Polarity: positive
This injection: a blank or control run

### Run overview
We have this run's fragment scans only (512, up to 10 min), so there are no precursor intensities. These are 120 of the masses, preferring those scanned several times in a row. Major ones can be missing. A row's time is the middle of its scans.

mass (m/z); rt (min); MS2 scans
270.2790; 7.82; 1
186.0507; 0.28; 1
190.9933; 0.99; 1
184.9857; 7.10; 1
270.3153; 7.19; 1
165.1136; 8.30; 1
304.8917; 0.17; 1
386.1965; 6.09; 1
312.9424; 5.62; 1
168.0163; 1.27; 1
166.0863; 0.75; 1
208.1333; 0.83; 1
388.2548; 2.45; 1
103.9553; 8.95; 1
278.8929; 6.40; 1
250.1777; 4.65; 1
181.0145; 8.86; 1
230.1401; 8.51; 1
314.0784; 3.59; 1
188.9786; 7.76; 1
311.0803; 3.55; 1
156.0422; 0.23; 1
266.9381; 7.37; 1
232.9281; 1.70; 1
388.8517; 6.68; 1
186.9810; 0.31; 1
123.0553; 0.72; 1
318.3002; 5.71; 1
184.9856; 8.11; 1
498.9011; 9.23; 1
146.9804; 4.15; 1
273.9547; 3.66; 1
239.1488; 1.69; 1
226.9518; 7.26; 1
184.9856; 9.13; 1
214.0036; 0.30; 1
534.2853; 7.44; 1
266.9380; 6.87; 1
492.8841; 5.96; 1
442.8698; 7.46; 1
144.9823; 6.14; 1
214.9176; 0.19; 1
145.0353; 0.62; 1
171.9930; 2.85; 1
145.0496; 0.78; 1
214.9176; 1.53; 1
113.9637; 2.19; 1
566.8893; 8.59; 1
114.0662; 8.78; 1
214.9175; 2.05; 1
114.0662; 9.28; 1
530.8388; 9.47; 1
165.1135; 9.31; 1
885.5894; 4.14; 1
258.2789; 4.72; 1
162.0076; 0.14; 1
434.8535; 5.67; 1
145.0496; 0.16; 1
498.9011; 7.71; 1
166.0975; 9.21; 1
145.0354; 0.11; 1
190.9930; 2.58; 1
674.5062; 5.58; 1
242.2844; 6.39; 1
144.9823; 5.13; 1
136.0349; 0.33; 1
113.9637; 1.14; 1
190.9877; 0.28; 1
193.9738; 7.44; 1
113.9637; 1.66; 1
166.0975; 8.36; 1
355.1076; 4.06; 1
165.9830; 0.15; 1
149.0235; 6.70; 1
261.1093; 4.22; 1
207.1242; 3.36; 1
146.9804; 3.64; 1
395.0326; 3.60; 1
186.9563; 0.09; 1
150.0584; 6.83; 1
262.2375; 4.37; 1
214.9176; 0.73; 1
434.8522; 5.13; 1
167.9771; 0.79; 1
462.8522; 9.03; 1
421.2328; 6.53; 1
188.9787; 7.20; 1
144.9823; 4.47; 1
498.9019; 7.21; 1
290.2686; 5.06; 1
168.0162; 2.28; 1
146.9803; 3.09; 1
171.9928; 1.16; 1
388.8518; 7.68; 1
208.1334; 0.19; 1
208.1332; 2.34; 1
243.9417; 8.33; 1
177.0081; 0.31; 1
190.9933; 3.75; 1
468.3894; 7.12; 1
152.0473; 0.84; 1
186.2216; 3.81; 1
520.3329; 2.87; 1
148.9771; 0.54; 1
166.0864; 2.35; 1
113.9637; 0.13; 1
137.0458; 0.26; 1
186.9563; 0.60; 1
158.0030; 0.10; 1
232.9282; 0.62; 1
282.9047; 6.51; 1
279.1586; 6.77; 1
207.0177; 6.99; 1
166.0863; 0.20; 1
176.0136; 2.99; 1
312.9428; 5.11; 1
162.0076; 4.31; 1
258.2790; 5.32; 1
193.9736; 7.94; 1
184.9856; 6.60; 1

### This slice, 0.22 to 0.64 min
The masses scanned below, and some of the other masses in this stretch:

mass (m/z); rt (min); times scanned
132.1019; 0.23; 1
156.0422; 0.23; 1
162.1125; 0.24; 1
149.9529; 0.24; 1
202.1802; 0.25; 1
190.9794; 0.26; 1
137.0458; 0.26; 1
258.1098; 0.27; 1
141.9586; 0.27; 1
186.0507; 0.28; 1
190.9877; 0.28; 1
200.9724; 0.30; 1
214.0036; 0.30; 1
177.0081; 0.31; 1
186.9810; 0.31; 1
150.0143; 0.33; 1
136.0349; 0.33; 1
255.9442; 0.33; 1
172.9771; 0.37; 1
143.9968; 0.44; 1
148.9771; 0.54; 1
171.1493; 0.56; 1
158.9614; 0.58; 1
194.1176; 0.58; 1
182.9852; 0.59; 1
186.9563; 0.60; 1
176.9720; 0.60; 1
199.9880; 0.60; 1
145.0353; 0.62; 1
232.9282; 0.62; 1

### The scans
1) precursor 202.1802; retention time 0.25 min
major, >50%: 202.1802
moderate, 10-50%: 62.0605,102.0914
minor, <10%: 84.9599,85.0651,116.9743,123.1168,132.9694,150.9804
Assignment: [M+H]+ of C11H23NO2, probably 4-Hydroxy-1-(2-hydroxyethyl)-2,2,6,6-tetramethylpiperidine, CC1(C)CC(O)CC(C)(C)N1CCO.
Assigned peaks: 202.1802 C11H24NO2+ precursor | 123.1168 C9H15+ | 102.0914 C5H12NO+ | 62.0605 C2H8NO+
Structure candidates for C11H23NO2 [M+H]+, most likely first: 4-Hydroxy-1-(2-hydroxyethyl)-2,2,6,6-tetramethylpiperidine, CC1(C)CC(O)CC(C)(C)N1CCO: 0.76 | 1-(2-hydroxyethyl)-2,2,5,6-tetramethylpiperidin-4-ol, CC1C(O)CC(C)(C)N(CCO)C1C: 0.04 | 1-(2-hydroxyethyl)-2,2,5,5-tetramethylpiperidin-4-ol, CC1(C)CN(CCO)C(C)(C)CC1O: 0.04 | other: 0.16

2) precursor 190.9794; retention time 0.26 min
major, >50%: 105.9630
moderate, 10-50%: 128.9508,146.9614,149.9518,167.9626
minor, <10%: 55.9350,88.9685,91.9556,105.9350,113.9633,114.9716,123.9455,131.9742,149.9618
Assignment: Likely inorganic or metal-containing ion.

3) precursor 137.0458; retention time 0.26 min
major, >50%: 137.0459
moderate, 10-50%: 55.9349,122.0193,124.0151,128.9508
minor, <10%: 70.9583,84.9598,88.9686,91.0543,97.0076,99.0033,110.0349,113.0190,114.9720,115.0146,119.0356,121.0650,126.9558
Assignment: C5H5N4O+; most likely C5H4N4O as [M+H]+. No structure assigned.

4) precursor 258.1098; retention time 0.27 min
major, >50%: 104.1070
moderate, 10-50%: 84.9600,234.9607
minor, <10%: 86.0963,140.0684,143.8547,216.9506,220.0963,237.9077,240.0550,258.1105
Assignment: Ion formula probably C8H21NO6P+.
Assigned peaks: 258.1105 C8H21NO6P+ precursor | 104.1070 C5H14NO+ | 86.0963 C5H12N+

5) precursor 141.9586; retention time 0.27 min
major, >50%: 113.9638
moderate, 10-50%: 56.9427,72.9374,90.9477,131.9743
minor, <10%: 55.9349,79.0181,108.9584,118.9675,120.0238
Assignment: Likely inorganic or metal-containing ion.

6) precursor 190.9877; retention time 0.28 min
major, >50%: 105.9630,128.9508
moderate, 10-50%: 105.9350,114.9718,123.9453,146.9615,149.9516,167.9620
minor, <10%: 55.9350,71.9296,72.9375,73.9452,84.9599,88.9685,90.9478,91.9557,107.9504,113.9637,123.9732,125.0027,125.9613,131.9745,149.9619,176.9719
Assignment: Likely inorganic or metal-containing ion.

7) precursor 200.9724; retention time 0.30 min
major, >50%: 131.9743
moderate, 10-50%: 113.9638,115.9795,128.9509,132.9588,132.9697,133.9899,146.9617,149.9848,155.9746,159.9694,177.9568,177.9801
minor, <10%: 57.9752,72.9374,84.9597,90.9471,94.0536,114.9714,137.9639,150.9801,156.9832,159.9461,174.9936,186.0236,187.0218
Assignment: Probably not a sample metabolite as such: iron adduct ion, FeC5H7NO4+.

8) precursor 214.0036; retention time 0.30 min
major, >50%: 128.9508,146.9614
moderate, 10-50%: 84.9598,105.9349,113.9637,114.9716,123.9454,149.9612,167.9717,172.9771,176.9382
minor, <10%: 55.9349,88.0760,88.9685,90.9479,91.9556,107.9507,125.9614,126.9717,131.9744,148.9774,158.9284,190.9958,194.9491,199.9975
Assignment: Likely inorganic or metal-containing ion.

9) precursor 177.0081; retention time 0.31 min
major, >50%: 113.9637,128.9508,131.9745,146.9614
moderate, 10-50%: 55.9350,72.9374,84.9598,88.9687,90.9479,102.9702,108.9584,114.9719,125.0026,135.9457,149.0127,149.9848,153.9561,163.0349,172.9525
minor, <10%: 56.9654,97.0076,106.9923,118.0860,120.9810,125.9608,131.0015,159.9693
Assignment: Likely inorganic or metal-containing ion.

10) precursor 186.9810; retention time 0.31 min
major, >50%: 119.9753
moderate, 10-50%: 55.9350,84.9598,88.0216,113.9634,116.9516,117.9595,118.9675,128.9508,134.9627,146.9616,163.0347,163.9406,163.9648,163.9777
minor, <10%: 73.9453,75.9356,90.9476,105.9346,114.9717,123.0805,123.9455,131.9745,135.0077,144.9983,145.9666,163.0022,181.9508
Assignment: Likely inorganic or metal-containing ion.

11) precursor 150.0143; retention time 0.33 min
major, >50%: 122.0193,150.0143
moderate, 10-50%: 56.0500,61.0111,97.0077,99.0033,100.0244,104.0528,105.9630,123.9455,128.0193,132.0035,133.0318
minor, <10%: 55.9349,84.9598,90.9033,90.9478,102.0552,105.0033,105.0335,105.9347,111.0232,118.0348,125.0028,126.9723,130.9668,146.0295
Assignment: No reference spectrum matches. No confident formula. Precursor loses H2O to 132.0035, CO to 122.0193.

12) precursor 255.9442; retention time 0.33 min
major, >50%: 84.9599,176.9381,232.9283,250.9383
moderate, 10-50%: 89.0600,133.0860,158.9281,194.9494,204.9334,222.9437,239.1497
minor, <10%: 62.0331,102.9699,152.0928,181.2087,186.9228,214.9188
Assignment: Likely inorganic or metal-containing ion.

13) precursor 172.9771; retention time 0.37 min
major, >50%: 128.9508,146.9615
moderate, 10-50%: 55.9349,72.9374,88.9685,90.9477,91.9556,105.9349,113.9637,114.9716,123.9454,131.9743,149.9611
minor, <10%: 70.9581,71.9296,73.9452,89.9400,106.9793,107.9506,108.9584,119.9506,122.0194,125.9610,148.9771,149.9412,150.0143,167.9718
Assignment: Likely inorganic or metal-containing ion.

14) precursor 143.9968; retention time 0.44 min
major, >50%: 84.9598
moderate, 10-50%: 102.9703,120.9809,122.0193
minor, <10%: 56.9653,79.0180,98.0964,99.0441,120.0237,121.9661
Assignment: Likely inorganic or metal-containing ion.

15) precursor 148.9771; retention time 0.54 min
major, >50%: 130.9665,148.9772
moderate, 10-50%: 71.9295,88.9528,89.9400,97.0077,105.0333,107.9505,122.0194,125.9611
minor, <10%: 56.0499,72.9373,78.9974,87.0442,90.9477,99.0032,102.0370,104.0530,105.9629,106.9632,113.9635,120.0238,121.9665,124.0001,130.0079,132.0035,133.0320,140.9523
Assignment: Probably not a sample metabolite as such: iron adduct ion, FeC2H7NO3+.

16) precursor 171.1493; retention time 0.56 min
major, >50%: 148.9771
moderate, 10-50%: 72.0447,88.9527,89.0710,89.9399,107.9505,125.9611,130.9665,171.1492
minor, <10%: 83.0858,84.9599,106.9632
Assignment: Ion formula probably C9H19N2O+. Some main peaks are unassigned, so the spectrum may be mixed.

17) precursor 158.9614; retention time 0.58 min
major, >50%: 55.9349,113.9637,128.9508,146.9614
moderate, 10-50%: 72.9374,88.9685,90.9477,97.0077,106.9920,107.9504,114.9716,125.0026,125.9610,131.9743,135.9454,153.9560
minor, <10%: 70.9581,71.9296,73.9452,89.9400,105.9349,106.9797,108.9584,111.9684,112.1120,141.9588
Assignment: Likely salt cluster ion.

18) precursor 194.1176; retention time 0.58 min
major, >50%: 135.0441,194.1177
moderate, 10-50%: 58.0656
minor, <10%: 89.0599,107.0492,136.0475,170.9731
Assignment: [M]+ of C11H16NO2; best candidate, uncertain: (4-carboxyphenyl)methyl-trimethylazanium, C[N+](C)(C)Cc1ccc(C(=O)O)cc1.
Assigned peaks: 194.1177 C11H16NO2+ precursor | 135.0441 C8H7O2+ | 107.0492 C7H7O+ | 58.0656 C3H8N+
Structure candidates for C11H16NO2 [M]+, most likely first: (4-carboxyphenyl)methyl-trimethylazanium, C[N+](C)(C)Cc1ccc(C(=O)O)cc1: 0.57 | (3-carboxyphenyl)methyl-trimethylazanium, C[N+](C)(C)Cc1cccc(C(=O)O)c1: 0.06 | other: 0.37

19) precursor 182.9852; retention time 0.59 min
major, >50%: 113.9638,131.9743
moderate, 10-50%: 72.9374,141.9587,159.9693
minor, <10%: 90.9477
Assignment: Likely inorganic or metal-containing ion.

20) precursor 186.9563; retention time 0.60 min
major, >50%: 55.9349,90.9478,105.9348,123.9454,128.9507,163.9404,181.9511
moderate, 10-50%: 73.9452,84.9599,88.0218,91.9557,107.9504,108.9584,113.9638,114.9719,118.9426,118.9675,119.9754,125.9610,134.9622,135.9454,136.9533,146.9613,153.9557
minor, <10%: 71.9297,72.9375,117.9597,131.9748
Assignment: Likely inorganic or metal-containing ion.

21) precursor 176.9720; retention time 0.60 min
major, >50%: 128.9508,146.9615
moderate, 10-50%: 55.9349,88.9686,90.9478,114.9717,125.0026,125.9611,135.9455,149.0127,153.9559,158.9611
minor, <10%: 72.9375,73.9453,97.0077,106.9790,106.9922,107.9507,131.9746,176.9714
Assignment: Likely inorganic or metal-containing ion.

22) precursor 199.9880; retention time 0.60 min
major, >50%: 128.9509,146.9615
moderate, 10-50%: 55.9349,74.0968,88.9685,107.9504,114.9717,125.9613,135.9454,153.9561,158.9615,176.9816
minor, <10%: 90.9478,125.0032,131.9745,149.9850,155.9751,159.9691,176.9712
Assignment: Likely inorganic or metal-containing ion.

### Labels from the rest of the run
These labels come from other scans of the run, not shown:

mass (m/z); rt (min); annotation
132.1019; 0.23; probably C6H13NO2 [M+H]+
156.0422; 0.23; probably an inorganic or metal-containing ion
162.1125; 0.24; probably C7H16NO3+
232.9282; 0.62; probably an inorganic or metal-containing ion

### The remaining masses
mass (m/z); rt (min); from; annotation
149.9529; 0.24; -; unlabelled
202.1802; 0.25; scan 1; likely 4-Hydroxy-1-(2-hydroxyethyl)-2,2,6,6-tetramethylpiperidine, C11H23NO2 [M+H]+, usually a lab contaminant
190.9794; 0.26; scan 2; probably an inorganic or metal-containing ion
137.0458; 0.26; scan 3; probably C5H4N4O [M+H]+
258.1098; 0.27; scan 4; tentatively C8H21NO6P+
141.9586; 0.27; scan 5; probably an inorganic or metal-containing ion
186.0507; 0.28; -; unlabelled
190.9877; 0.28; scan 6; probably an inorganic or metal-containing ion
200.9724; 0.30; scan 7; probably an iron adduct ion
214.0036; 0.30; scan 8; probably an inorganic or metal-containing ion
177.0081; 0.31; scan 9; probably an inorganic or metal-containing ion
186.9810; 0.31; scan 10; probably an inorganic or metal-containing ion
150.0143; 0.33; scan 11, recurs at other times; unlabelled (perhaps background, or a peak's tail)
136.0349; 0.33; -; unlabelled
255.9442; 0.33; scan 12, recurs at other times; probably an inorganic or metal-containing ion (perhaps background, or a peak's tail)
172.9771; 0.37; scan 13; probably an inorganic or metal-containing ion
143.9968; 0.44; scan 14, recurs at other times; probably an inorganic or metal-containing ion (perhaps background, or a peak's tail)
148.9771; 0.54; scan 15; probably an iron adduct ion
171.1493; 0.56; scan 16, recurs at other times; tentatively C9H19N2O+ (the spectrum may be mixed) (perhaps background, or a peak's tail)
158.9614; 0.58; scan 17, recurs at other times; probably a salt cluster ion (perhaps background, or a peak's tail)
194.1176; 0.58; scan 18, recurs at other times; tentatively (4-carboxyphenyl)methyl-trimethylazanium, C11H16NO2 [M]+, usually a lab contaminant (perhaps background, or a peak's tail)
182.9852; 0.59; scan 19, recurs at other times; probably an inorganic or metal-containing ion (perhaps background, or a peak's tail)
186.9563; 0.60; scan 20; probably an inorganic or metal-containing ion
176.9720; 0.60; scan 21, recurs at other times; probably an inorganic or metal-containing ion (perhaps background, or a peak's tail)
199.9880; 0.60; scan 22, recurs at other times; probably an inorganic or metal-containing ion (perhaps background, or a peak's tail)
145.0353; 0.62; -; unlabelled